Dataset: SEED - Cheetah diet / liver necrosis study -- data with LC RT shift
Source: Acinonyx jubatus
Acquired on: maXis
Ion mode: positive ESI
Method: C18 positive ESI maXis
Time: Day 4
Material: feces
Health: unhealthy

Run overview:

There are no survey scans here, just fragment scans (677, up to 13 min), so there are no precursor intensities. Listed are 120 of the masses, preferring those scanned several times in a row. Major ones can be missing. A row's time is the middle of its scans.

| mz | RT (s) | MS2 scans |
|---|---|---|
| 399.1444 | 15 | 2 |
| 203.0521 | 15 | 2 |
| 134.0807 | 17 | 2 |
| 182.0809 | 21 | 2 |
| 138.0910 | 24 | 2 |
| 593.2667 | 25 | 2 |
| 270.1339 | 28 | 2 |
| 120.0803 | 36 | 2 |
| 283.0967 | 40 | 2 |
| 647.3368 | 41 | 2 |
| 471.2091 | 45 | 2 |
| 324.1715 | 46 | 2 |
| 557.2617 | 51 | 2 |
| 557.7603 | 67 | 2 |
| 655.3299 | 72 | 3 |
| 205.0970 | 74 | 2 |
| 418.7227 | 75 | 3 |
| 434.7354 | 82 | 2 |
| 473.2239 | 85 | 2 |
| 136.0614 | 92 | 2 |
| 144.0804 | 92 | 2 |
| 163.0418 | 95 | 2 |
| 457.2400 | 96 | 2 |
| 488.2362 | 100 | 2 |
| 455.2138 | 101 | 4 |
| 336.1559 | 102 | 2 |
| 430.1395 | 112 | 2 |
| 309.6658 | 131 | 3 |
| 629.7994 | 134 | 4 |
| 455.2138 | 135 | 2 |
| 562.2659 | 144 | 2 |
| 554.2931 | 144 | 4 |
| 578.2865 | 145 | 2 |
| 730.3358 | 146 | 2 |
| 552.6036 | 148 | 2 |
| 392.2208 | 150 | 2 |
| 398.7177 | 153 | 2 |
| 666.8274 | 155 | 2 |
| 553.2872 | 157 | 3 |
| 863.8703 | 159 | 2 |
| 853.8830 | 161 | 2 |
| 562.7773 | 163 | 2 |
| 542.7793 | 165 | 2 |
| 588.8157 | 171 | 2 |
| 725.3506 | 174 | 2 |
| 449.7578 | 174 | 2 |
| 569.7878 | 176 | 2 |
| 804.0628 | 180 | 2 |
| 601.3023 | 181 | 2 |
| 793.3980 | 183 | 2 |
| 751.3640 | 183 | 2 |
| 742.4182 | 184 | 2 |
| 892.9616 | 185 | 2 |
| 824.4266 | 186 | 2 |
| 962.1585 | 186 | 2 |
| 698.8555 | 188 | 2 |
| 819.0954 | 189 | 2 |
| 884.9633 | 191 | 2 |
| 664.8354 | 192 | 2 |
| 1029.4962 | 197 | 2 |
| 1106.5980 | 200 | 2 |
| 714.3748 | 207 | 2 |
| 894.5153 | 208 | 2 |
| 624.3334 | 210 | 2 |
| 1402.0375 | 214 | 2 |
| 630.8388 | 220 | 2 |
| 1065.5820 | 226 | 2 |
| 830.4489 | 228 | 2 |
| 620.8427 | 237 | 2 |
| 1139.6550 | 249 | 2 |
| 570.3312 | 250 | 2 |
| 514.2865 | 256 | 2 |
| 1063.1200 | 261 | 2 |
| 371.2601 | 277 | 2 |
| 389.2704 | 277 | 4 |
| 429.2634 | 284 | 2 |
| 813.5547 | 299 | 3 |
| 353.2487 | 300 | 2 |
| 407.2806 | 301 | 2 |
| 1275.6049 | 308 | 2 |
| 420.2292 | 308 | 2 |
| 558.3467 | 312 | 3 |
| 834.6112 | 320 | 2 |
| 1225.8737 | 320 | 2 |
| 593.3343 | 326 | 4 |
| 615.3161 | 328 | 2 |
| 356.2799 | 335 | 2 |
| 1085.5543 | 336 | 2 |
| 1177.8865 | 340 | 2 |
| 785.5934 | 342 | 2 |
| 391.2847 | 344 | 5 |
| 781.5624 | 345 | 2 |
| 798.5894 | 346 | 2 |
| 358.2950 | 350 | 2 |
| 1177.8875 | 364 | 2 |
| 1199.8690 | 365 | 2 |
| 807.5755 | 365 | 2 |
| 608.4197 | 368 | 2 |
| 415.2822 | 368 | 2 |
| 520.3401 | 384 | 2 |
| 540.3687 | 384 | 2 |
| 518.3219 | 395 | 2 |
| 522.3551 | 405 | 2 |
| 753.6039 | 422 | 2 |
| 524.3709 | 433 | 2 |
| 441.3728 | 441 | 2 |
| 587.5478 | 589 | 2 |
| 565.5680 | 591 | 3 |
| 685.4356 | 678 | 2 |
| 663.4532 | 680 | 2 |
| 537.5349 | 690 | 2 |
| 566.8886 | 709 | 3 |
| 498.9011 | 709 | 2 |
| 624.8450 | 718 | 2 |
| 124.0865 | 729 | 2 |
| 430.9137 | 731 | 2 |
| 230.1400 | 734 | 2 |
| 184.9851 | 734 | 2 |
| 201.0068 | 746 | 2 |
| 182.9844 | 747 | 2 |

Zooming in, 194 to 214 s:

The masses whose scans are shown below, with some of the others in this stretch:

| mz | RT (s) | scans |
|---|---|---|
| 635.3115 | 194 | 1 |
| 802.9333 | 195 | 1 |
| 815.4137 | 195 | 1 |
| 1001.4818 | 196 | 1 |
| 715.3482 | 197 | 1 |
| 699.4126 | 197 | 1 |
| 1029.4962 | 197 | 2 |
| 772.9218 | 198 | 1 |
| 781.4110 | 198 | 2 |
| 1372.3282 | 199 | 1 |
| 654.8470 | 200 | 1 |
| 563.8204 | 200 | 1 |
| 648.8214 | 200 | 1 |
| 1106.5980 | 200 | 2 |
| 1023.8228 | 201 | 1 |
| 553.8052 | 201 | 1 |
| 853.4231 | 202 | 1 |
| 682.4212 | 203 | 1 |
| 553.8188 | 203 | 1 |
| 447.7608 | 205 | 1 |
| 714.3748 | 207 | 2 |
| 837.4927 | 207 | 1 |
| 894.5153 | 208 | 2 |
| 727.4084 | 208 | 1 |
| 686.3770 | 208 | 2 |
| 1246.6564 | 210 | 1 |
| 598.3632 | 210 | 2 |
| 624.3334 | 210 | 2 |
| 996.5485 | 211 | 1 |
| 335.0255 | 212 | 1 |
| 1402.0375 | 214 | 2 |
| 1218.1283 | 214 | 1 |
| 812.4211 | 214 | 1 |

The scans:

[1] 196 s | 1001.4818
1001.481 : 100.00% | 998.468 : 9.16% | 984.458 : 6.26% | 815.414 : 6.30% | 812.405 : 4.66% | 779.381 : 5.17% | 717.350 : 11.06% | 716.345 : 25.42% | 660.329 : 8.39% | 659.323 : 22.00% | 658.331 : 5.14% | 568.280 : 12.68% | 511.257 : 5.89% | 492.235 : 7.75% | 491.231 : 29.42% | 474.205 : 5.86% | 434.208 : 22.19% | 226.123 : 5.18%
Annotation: Neutral losses: NH3 to 984.458. No formula scored well. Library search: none.

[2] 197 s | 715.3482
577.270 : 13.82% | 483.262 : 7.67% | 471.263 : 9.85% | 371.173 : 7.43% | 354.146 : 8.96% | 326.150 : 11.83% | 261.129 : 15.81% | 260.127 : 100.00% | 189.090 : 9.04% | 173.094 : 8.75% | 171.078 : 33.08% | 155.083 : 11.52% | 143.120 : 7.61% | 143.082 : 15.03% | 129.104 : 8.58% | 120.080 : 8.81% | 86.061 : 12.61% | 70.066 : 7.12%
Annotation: Low-mass fragments fit 143.120 C7H15N2O+, 86.061 C4H8NO+, 70.066 C4H8N+. No formula scored well. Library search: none.

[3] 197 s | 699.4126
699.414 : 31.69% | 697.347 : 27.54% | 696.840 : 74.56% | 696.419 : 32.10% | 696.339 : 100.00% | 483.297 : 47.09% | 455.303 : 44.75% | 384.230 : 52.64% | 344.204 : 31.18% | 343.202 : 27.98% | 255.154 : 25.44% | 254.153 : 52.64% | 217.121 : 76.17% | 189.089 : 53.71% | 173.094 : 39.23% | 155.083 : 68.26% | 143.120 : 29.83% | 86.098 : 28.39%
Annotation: Low-mass fragments fit 86.098 C5H12N+. Often a marker: 86.098 (leucine or isoleucine immonium); isomers are possible. No formula scored well. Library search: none.

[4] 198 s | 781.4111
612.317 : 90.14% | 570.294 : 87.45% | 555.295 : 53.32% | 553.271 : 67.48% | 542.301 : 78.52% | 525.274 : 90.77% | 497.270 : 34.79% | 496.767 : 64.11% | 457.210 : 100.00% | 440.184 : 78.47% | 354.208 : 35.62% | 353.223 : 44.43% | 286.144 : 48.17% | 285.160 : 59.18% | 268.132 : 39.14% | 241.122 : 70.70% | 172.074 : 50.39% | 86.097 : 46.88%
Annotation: Low-mass fragments fit 86.097 C5H12N+. Often a marker: 86.097 (leucine or isoleucine immonium); isomers are possible. No formula scored well. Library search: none.

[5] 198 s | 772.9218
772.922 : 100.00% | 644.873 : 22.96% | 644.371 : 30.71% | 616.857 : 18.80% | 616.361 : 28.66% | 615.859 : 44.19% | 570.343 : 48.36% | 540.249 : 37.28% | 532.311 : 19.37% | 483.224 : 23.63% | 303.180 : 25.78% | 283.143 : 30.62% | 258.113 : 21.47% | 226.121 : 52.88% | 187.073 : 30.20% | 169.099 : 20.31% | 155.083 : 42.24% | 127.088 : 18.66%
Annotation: No formula scored well. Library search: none.

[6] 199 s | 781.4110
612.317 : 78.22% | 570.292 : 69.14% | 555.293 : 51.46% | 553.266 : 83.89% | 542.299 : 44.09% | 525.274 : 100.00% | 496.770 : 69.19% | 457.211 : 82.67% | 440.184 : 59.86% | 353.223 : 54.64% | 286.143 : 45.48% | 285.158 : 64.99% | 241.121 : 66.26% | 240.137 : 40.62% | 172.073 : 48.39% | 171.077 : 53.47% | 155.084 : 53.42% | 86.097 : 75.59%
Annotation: Low-mass fragments fit 86.097 C5H12N+. Often a marker: 86.097 (leucine or isoleucine immonium); isomers are possible. No formula scored well. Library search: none.

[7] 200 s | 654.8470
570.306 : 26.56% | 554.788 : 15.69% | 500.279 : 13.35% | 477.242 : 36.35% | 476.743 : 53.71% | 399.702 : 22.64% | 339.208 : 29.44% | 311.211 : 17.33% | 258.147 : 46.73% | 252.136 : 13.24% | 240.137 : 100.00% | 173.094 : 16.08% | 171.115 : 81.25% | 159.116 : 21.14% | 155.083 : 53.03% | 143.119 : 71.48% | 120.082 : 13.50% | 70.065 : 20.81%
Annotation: Low-mass fragments fit 70.065 C4H8N+. Often a marker: 70.065 (proline immonium); isomers are possible. No formula scored well. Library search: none.

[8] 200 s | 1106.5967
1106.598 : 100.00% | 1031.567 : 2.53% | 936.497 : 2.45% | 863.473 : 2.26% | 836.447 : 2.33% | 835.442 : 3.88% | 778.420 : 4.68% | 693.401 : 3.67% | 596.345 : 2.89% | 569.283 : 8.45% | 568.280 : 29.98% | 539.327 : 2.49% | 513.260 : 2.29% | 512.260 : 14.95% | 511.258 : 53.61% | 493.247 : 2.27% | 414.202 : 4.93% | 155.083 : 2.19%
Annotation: Ion C46H84N13O18+, likely [2M+NH4]+ of C23H40N6O9; structure open. Another ion of the same compound would help confirm this.
Peaks:
1031.567: C44H79N12O16+
1106.598: C46H84N13O18+ (precursor)

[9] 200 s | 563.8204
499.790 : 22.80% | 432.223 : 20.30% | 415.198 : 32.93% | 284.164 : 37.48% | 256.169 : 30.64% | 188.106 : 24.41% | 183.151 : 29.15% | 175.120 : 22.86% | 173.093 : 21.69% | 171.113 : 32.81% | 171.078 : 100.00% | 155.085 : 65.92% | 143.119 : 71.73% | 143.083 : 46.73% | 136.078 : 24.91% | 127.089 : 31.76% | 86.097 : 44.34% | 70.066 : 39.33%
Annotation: Low-mass fragments fit 86.097 C5H12N+, 70.066 C4H8N+. Often a marker: 86.097 (leucine or isoleucine immonium), 70.066 (proline immonium); isomers are possible. No formula scored well. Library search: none.

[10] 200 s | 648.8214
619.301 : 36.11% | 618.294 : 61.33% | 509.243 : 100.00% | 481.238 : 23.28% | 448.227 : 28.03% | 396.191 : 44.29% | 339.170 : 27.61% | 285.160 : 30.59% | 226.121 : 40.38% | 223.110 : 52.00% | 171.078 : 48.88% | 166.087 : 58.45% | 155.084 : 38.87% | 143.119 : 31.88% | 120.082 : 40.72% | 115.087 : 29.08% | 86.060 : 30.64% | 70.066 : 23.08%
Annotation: Low-mass fragments fit 143.119 C7H15N2O+, 115.087 C5H11N2O+, 86.060 C4H8NO+, 70.066 C4H8N+. Often a marker: 70.066 (proline immonium); isomers are possible. No formula scored well. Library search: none.

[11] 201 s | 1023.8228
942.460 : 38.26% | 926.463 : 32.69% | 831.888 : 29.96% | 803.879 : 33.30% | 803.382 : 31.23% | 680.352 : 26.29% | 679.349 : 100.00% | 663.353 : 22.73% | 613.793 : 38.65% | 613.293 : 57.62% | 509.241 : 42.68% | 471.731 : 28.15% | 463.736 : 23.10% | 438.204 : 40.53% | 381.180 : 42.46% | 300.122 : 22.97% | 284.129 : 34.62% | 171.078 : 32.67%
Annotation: No formula scored well. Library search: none.

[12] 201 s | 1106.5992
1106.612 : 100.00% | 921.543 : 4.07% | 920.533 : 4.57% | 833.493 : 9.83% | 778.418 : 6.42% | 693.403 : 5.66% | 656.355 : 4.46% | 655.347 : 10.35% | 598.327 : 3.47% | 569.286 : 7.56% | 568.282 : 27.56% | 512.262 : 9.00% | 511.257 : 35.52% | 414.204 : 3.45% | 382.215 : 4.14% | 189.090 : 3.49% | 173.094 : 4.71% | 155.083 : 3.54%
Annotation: Ion C46H84N13O18+, likely [2M+NH4]+ of C23H40N6O9; structure open. Another ion of the same compound would help confirm this.
Peaks:
173.094: C7H13N2O3+
1106.612: C46H84N13O18+ (precursor)

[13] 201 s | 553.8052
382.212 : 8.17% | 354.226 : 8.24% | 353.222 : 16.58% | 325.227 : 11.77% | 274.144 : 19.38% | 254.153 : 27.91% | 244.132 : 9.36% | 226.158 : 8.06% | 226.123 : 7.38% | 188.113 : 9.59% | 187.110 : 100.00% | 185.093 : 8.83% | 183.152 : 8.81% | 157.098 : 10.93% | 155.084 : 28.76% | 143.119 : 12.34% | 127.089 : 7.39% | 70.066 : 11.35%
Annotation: Low-mass fragments fit 70.066 C4H8N+. No formula scored well. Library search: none.

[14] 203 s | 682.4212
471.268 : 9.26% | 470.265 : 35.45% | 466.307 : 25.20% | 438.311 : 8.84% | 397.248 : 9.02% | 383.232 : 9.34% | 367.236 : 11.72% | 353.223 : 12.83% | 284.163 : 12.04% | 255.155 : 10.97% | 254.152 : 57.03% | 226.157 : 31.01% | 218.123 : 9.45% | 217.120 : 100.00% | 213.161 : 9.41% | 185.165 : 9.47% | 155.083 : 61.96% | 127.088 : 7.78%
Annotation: Ion formula probably C32H56N7O9+.
Peaks:
127.088: C6H11N2O+
185.165: C10H21N2O+
213.161: C11H21N2O2+

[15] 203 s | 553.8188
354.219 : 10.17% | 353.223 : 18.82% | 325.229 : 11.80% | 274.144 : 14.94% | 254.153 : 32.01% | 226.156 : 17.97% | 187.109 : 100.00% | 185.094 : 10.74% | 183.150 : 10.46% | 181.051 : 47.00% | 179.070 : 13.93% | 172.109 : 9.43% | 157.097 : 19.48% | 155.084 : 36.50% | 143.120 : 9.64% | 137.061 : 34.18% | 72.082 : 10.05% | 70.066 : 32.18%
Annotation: Low-mass fragments fit 72.082 C4H10N+, 70.066 C4H8N+. Often a marker: 70.066 (proline immonium); isomers are possible. No formula scored well. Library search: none.

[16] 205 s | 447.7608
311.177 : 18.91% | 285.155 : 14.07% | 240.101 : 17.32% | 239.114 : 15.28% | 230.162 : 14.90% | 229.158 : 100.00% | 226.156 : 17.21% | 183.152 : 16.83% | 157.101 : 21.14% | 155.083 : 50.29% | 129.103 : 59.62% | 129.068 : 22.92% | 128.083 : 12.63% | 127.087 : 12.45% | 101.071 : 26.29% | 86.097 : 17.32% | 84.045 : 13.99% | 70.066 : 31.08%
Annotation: Low-mass fragments fit 101.071 C4H9N2O+, 86.097 C5H12N+, 84.045 C4H6NO+, 70.066 C4H8N+. Often a marker: 86.097 (leucine or isoleucine immonium), 70.066 (proline immonium); isomers are possible. No formula scored well. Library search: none.

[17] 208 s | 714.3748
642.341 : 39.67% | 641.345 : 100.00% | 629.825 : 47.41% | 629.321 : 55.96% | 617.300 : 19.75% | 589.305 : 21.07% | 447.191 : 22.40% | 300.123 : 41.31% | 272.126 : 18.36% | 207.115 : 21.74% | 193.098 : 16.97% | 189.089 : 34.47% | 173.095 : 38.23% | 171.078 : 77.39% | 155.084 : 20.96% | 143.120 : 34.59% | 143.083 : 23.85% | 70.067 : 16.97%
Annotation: No formula scored well. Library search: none.

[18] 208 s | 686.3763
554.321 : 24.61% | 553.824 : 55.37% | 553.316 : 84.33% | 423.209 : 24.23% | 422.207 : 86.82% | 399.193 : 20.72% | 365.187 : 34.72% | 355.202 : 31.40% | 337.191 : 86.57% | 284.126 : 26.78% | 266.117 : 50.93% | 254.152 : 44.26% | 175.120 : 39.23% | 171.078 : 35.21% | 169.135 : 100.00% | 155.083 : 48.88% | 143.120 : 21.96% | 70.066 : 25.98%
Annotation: Low-mass fragments fit 169.135 C9H17N2O+, 70.066 C4H8N+. Often a marker: 70.066 (proline immonium); isomers are possible. No formula scored well. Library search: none.

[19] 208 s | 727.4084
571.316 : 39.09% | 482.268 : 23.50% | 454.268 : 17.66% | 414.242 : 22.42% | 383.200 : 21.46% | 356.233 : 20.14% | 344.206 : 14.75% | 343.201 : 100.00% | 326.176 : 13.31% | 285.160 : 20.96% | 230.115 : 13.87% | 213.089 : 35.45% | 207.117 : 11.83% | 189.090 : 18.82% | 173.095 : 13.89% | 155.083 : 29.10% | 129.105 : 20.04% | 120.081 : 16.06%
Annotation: Low-mass fragments fit 120.081 C8H10N+. Often a marker: 120.081 (phenylalanine immonium); isomers are possible. No formula scored well. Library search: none.

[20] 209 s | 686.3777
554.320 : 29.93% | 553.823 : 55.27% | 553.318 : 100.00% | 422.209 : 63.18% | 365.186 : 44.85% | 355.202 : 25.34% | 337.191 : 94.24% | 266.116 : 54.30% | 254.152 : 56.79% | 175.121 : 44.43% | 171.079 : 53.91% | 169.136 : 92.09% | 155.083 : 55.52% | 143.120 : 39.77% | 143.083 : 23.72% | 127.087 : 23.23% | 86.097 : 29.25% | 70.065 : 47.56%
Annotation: Low-mass fragments fit 86.097 C5H12N+, 70.065 C4H8N+. Often a marker: 86.097 (leucine or isoleucine immonium), 70.065 (proline immonium); isomers are possible. No formula scored well. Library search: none.

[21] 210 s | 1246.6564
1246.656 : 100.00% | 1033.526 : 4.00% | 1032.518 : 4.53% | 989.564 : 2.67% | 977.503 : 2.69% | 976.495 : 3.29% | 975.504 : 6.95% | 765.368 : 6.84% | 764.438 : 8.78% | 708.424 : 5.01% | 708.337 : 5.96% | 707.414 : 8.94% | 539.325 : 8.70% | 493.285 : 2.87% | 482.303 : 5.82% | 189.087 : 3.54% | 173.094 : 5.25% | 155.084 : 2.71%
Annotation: No formula scored well. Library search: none.

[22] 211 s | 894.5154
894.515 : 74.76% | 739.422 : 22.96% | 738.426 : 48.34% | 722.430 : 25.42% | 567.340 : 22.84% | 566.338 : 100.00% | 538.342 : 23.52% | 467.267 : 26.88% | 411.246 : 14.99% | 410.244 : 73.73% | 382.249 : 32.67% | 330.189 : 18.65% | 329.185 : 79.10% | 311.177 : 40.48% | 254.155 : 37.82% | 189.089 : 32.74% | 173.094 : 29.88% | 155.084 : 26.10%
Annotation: No formula scored well. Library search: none.

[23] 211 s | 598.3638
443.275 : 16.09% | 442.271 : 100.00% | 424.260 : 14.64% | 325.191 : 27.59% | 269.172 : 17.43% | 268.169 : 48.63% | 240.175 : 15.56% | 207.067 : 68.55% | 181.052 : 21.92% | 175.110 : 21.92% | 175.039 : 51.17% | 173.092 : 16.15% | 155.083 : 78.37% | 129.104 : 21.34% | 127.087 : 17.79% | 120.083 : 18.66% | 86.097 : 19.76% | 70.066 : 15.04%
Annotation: Ion formula probably C27H48N7O8+. This scan alone may not settle the call.
Peaks:
70.066: C4H8N+
86.097: C5H12N+
127.087: C6H11N2O+
129.104: C6H13N2O+
173.092: C7H13N2O3+
175.039: C10H7O3+
240.175: C17H22N+
268.169: C18H22NO+
442.271: C25H36N3O4+

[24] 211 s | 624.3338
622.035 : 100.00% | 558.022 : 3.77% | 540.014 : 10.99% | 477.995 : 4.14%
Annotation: Ion formula probably C28H46N7O9+. Another ion of the same compound would help confirm this. Much of the strong signal is not assigned to this ion.

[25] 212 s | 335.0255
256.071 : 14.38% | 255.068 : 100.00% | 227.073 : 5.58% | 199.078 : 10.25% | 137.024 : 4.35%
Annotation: Ion C15H11O7S+, likely [M+H]+ of C15H10O7S; structure open. Class: Isoflavonoids.
Possible structures for C15H10O7S [M+H]+ (probability):
[3-(4-hydroxyphenyl)-4-oxochromen-7-yl] hydrogen sulfate, O=c1c(-c2ccc(O)cc2)coc2cc(OS(=O)(=O)O)ccc12 (0.19)
Daidzein 4'-sulfate, O=c1c(-c2ccc(OS(=O)(=O)O)cc2)coc2cc(O)ccc12 (0.12)
something else (0.69)
Peaks:
137.024: C7H5O3+
255.068: C15H11O4+

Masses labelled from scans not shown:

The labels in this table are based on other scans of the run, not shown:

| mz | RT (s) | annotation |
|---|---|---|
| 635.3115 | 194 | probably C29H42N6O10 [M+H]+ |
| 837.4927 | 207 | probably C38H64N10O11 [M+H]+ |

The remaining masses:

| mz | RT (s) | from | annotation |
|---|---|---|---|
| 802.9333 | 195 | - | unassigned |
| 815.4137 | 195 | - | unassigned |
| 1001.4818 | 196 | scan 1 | unassigned |
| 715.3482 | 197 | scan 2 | unassigned |
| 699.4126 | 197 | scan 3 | unassigned |
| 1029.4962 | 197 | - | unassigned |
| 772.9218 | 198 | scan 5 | unassigned |
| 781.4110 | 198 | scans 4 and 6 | unassigned |
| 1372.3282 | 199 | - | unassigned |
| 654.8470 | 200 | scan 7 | unassigned |
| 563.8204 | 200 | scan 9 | unassigned |
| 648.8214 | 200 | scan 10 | unassigned |
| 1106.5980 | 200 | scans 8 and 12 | probably C23H40N6O9 [2M+NH4]+ |
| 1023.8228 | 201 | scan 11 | unassigned |
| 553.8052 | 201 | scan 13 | unassigned |
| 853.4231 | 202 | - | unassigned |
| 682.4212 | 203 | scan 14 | tentatively C32H56N7O9+ |
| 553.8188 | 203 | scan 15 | unassigned |
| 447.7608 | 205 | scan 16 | unassigned |
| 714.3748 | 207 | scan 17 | unassigned |
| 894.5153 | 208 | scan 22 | unassigned |
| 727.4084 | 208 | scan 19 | unassigned |
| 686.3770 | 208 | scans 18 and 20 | unassigned |
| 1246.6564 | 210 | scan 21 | unassigned |
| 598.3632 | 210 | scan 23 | tentatively C27H48N7O8+ |
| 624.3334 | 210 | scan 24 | tentatively C28H46N7O9+ (the spectrum may be mixed) |
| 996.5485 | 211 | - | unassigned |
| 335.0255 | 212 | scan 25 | probably C15H10O7S [M+H]+ |
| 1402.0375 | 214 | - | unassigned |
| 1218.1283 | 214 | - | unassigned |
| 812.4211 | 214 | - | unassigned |